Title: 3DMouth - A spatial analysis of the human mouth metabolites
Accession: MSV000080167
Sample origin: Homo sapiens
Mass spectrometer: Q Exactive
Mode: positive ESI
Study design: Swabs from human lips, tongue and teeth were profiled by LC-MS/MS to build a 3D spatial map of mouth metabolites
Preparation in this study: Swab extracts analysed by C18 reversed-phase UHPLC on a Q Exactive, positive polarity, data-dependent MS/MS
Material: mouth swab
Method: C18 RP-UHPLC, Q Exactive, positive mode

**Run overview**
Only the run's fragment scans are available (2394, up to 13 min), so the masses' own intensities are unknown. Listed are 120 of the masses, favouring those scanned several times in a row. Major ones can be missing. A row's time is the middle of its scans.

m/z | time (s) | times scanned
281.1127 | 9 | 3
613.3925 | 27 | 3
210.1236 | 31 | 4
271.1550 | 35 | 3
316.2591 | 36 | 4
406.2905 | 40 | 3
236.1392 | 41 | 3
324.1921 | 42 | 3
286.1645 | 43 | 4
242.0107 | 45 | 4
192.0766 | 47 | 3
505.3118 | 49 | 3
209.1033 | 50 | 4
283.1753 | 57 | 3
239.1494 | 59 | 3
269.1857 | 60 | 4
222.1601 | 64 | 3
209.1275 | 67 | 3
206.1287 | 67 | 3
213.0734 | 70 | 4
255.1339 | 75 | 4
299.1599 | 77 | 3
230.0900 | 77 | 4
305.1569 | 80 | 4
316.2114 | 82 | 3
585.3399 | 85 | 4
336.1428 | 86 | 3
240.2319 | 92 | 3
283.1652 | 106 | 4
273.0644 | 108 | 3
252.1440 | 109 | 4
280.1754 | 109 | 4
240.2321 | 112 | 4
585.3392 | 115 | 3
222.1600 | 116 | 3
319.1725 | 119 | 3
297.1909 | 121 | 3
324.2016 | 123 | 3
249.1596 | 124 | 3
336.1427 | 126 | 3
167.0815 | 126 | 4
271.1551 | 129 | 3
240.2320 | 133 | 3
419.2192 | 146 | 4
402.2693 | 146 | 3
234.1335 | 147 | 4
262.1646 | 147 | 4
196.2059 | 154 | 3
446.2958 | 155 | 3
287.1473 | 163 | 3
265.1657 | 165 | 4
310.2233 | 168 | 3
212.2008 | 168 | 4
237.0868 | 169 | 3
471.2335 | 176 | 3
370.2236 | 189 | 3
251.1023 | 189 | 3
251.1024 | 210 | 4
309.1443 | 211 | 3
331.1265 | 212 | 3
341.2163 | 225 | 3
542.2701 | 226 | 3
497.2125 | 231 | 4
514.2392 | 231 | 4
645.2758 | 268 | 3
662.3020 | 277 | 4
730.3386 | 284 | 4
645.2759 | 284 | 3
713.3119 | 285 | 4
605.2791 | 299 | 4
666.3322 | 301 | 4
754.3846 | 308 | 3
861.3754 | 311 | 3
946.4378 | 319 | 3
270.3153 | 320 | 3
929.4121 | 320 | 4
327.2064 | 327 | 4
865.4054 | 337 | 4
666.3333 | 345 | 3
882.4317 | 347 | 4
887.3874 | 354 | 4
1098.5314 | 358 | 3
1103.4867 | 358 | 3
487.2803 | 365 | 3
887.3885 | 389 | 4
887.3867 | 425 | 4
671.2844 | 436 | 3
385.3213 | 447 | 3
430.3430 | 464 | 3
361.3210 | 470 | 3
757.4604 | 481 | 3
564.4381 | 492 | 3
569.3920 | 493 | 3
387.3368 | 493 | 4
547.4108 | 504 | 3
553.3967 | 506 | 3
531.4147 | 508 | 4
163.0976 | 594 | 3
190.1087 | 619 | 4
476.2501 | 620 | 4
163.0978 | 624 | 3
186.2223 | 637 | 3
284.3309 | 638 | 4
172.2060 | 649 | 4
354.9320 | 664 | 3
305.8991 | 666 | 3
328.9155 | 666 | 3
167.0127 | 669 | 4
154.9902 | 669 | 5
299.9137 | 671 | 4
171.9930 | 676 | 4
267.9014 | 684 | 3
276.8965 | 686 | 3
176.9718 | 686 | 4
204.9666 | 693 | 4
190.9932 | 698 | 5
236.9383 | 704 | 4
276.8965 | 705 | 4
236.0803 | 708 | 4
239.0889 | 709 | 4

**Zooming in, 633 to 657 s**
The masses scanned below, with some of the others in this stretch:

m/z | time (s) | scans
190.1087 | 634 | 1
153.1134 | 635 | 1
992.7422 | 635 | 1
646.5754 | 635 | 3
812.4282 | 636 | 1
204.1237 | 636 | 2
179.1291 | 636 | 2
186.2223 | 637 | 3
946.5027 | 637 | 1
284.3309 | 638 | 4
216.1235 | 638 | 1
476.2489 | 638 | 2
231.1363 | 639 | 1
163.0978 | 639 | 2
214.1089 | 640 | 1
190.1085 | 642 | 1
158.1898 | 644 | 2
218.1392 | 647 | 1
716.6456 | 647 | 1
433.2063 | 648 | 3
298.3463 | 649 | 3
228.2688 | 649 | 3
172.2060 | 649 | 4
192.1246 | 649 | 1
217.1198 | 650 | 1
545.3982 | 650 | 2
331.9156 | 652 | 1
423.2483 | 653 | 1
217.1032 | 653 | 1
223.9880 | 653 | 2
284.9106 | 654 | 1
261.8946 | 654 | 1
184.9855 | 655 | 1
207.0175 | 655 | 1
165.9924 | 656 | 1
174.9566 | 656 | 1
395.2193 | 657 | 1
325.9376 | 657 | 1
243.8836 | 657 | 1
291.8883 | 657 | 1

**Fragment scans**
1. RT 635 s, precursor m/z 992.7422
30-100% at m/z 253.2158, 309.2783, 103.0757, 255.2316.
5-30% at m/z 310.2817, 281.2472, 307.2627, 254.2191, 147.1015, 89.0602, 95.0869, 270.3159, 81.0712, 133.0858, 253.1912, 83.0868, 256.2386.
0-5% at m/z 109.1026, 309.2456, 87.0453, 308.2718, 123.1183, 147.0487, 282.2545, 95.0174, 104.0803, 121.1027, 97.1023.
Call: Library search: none. No formula scored well. Fragments with one fitting formula: 95.0869 C7H11+, 89.0602 C4H9O2+, 83.0868 C6H11+, 81.0712 C6H9+.

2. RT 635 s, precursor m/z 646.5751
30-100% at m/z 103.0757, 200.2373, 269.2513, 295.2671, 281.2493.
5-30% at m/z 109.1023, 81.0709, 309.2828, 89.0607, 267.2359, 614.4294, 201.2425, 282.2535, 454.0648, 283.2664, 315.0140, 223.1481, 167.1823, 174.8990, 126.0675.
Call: Best ion formula, uncertain: C41H76NO4+. This scan alone may not settle the call.
Fragment ions: 81.0709 C6H9+; 103.0757 C5H11O2+; 109.1023 C8H13+; 200.2373 C13H30N+; 223.1481 C17H19+; 269.2513 C17H33O2+; 281.2493 C18H33O2+; 283.2664 C18H35O2+; 295.2671 C19H35O2+; 309.2828 C20H37O2+

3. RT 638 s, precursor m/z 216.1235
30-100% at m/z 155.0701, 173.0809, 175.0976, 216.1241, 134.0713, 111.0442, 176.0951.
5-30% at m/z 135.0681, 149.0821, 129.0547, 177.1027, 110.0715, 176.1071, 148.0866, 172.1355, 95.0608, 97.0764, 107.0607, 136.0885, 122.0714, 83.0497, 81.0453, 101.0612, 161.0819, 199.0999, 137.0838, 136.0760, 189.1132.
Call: Best ion formula, uncertain: C9H15N5Na+. This ion alone may not settle the call.
Fragment ions: 81.0453 C4H5N2+; 95.0608 C5H7N2+; 97.0764 C5H9N2+; 107.0607 C6H7N2+; 110.0715 C5H8N3+; 122.0714 C6H8N3+; 134.0713 C7H8N3+; 135.0681 C6H7N4+; 136.0885 C7H10N3+; 137.0838 C6H9N4+; 189.1132 C8H14N4Na+; 216.1241 C9H15N5Na+ precursor

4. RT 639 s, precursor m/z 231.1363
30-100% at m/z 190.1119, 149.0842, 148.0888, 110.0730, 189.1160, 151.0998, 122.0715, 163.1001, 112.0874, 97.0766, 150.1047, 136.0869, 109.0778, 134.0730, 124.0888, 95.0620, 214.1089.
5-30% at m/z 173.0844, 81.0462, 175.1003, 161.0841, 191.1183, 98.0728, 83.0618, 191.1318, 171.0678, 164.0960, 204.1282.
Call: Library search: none. No formula scored well. Precursor loses NH3 to 214.1089. Fragments with one fitting formula: 109.0778 C6H9N2+, 95.0620 C5H7N2+, 83.0618 C4H7N2+, 81.0462 C4H5N2+.

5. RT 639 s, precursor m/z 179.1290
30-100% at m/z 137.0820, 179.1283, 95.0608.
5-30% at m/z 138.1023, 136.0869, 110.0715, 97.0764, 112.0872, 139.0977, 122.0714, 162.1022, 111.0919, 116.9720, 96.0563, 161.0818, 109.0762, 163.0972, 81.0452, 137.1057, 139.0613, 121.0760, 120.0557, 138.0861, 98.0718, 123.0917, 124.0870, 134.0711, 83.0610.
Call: Ion formula C9H15N4+; adduct and structure open. This scan alone may not settle the call.
Fragment ions: 81.0452 C4H5N2+; 83.0610 C4H7N2+; 95.0608 C5H7N2+; 96.0563 C4H6N3+; 97.0764 C5H9N2+; 98.0718 C4H8N3+; 109.0762 C6H9N2+; 110.0715 C5H8N3+; 111.0919 C6H11N2+; 112.0872 C5H10N3+; 120.0557 C6H6N3+; 121.0760 C7H9N2+; 122.0714 C6H8N3+; 123.0917 C7H11N2+; 124.0870 C6H10N3+; 134.0711 C7H8N3+; 136.0869 C7H10N3+; 137.0820 C6H9N4+; 138.1023 C7H12N3+; 139.0977 C6H11N4+; 162.1022 C9H12N3+; 163.0972 C8H11N4+; 179.1283 C9H15N4+ precursor

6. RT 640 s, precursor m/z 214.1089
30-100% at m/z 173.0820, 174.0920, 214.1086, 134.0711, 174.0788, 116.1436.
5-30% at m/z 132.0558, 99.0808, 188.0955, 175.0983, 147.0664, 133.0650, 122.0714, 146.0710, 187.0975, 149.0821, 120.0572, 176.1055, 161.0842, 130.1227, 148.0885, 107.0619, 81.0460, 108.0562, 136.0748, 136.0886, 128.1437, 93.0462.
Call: Ion formula C11H12N5+; adduct and structure open. This scan alone may not settle the call.
Fragment ions: 81.0460 C4H5N2+; 93.0462 C5H5N2+; 107.0619 C6H7N2+; 108.0562 C5H6N3+; 120.0572 C6H6N3+; 122.0714 C6H8N3+; 132.0558 C7H6N3+; 134.0711 C7H8N3+; 136.0886 C7H10N3+; 146.0710 C8H8N3+; 147.0664 C7H7N4+; 148.0885 C8H10N3+; 149.0821 C7H9N4+; 161.0842 C8H9N4+; 174.0788 C8H8N5+; 187.0975 C10H11N4+; 188.0955 C9H10N5+; 214.1086 C11H12N5+ precursor

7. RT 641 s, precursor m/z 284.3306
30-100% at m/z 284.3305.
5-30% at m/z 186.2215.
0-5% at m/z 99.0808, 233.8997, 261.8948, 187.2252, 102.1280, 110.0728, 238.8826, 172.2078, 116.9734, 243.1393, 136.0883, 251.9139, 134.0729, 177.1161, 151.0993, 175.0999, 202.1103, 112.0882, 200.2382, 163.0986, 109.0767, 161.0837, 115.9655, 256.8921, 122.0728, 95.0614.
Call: Best ion formula, uncertain: C19H42N+. This scan alone may not settle the call.
Fragment ions: 102.1280 C6H16N+; 172.2078 C11H26N+; 186.2215 C12H28N+; 284.3305 C19H42N+ precursor

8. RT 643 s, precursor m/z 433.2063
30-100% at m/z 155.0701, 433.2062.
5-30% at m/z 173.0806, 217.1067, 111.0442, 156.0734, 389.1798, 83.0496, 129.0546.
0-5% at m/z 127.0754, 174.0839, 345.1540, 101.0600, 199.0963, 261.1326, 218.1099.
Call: [M+H]+ of C20H32O10; best candidate, uncertain: 1,4,7,14,17,20-hexaoxacyclohexacosane-8,13,21,26-tetrone, O=C1CCCCC(=O)OCCOCCOC(=O)CCCCC(=O)OCCOCCO1. Likely class: Carboxylic acids and derivatives.
Fragment ions: 83.0496 C5H7O+; 111.0442 C6H7O2+; 127.0754 C7H11O2+; 129.0546 C6H9O3+; 217.1067 C10H17O5+; 389.1798 C18H29O9+; 433.2062 C20H33O10+ precursor
Chance of each structure for C20H32O10 [M+H]+: 1,4,7,14,17,20-hexaoxacyclohexacosane-8,13,21,26-tetrone, O=C1CCCCC(=O)OCCOCCOC(=O)CCCCC(=O)OCCOCCO1: 0.67; something else: 0.33

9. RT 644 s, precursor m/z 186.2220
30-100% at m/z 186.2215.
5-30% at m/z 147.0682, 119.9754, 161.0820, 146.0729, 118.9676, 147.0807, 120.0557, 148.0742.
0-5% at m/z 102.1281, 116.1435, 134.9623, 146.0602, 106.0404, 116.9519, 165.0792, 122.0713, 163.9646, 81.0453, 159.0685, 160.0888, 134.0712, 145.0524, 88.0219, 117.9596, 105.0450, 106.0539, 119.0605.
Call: Best ion formula, uncertain: C12H28N+. May be an in-source fragment.

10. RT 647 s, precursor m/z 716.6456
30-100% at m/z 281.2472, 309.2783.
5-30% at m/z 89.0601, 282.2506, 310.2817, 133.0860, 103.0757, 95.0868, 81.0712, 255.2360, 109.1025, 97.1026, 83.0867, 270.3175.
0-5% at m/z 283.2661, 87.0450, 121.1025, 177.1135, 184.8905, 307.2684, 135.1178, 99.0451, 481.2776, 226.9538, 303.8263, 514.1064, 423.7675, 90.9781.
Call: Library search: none. No formula scored well. Fragments with one fitting formula: 109.1025 C8H13+, 97.1026 C7H13+, 95.0868 C7H11+, 89.0601 C4H9O2+, 83.0867 C6H11+, 81.0712 C6H9+.

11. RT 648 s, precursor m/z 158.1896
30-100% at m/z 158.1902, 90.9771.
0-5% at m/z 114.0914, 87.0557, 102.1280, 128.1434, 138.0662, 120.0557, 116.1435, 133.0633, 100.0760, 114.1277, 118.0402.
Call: Reads as inorganic or metal-containing ion. This scan alone may not settle the call.

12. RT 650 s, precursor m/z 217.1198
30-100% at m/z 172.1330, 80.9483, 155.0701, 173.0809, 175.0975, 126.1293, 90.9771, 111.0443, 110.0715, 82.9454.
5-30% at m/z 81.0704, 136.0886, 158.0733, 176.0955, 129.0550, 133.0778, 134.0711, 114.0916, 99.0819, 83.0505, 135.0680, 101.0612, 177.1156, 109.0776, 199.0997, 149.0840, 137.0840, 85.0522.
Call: Best ion formula, uncertain: C10H13N6+. This scan alone may not settle the call.

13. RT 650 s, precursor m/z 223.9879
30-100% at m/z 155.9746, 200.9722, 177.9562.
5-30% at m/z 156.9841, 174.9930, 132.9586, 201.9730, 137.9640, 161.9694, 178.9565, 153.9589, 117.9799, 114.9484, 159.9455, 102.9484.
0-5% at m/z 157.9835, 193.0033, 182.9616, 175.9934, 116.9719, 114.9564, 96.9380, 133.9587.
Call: Reads as inorganic or metal-containing ion.

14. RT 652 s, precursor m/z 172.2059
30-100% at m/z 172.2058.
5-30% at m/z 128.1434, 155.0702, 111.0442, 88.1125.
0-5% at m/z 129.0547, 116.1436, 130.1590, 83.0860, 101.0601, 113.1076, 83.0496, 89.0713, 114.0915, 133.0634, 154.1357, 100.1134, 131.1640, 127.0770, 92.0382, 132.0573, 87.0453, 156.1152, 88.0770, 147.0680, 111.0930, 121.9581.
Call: Ion C11H26N+, likely [M+H]+ of C11H25N; structure open. Likely class: Organonitrogen compounds.
Fragment ions: 83.0860 C6H11+; 88.1125 C5H14N+; 100.1134 C6H14N+; 116.1436 C7H18N+; 128.1434 C8H18N+; 130.1590 C8H20N+; 172.2058 C11H26N+ precursor

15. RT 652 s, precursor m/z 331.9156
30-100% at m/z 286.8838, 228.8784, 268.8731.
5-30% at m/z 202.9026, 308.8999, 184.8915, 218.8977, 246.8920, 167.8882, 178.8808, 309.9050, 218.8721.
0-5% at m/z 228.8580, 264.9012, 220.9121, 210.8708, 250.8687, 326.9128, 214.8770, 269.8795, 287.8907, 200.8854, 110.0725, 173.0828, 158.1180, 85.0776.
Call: Reads as inorganic or metal-containing ion.

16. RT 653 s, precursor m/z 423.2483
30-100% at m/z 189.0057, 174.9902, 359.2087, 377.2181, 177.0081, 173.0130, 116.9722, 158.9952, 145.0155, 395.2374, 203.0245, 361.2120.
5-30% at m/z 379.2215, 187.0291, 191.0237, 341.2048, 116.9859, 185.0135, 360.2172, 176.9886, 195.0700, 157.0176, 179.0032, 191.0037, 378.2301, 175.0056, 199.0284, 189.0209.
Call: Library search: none. No formula scored well. Precursor loses CH3NO to 378.2301.

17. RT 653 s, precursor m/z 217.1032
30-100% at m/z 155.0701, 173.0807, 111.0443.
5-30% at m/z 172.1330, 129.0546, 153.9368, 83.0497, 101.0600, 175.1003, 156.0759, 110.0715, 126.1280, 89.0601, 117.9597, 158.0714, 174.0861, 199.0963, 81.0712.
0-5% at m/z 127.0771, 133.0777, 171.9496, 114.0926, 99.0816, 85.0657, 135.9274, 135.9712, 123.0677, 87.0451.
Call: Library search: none. No formula scored well. Fragments with one fitting formula: 126.1280 C8H16N+, 89.0601 C4H9O2+, 81.0712 C6H9+.

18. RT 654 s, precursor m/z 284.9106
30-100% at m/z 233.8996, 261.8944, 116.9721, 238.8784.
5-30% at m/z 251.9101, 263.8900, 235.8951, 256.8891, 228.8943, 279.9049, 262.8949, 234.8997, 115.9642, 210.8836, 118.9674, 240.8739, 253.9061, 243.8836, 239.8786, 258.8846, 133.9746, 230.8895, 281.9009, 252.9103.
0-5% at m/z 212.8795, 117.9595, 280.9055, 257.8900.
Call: Reads as inorganic or metal-containing ion.

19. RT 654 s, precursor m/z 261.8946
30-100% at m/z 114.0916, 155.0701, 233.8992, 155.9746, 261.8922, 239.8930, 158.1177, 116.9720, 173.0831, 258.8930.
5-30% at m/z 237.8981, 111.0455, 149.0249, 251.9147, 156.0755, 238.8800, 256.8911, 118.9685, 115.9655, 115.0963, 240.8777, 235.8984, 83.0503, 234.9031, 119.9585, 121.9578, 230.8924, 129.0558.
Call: Reads as inorganic or metal-containing ion. This scan alone may not settle the call.

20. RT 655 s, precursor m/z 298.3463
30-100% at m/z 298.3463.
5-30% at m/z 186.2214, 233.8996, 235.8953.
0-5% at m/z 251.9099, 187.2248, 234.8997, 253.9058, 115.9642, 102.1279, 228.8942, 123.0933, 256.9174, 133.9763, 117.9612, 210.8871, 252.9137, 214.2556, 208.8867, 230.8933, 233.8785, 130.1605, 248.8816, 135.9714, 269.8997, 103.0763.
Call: Best ion formula, uncertain: C20H44N+.

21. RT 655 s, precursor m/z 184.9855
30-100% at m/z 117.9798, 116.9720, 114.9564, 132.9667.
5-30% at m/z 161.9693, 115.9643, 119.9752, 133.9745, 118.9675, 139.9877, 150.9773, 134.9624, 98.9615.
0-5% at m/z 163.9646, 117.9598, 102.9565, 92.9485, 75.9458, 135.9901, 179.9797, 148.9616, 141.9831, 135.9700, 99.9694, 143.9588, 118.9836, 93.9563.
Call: Reads as inorganic or metal-containing ion.

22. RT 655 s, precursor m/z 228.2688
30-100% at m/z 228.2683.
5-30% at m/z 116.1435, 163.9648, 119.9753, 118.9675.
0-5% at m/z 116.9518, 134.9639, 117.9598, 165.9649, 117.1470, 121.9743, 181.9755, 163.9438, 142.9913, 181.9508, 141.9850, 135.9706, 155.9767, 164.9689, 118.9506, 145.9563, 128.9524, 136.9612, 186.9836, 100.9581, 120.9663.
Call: Best ion formula, uncertain: C15H34N+. This scan alone may not settle the call.

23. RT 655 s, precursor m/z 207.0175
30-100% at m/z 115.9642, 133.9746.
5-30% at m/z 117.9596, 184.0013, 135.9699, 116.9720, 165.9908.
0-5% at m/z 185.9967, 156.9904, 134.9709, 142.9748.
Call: Reads as inorganic or metal-containing ion.

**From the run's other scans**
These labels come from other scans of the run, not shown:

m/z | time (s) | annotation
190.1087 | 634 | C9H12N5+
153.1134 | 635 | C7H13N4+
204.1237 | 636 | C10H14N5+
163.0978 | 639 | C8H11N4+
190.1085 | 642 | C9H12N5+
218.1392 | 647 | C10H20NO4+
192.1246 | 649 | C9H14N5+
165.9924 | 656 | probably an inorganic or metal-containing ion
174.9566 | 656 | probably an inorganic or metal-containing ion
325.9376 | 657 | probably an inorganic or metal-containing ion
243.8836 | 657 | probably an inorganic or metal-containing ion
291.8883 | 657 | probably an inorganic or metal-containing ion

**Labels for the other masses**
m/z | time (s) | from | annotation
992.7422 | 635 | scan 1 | unknown
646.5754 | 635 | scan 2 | tentatively C41H76NO4+
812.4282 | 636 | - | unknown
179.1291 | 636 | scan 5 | probably C9H15N4+
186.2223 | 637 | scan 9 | tentatively C12H28N+
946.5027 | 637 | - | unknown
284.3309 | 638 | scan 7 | tentatively C19H42N+
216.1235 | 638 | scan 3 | tentatively C9H15N5Na+
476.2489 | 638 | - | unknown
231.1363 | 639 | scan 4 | unknown
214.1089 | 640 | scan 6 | probably C11H12N5+
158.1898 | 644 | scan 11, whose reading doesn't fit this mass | unknown
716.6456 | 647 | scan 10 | unknown
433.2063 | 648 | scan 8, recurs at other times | tentatively 1,4,7,14,17,20-hexaoxacyclohexacosane-8,13,21,26-tetrone, C20H32O10 [M+H]+, usually a lab contaminant (perhaps background, or a peak's tail)
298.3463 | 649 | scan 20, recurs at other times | tentatively C20H44N+ (perhaps background, or a peak's tail)
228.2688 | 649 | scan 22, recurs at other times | tentatively C15H34N+ (perhaps background, or a peak's tail)
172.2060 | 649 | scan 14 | probably C11H25N [M+H]+
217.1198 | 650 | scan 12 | tentatively C10H13N6+
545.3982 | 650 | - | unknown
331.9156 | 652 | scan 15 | probably an inorganic or metal-containing ion
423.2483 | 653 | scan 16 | unknown
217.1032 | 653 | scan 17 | unknown
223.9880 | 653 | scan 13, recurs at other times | probably an inorganic or metal-containing ion (perhaps background, or a peak's tail)
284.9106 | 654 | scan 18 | probably an inorganic or metal-containing ion
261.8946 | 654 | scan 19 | probably an inorganic or metal-containing ion
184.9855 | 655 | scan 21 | probably an inorganic or metal-containing ion
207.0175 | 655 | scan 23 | probably an inorganic or metal-containing ion
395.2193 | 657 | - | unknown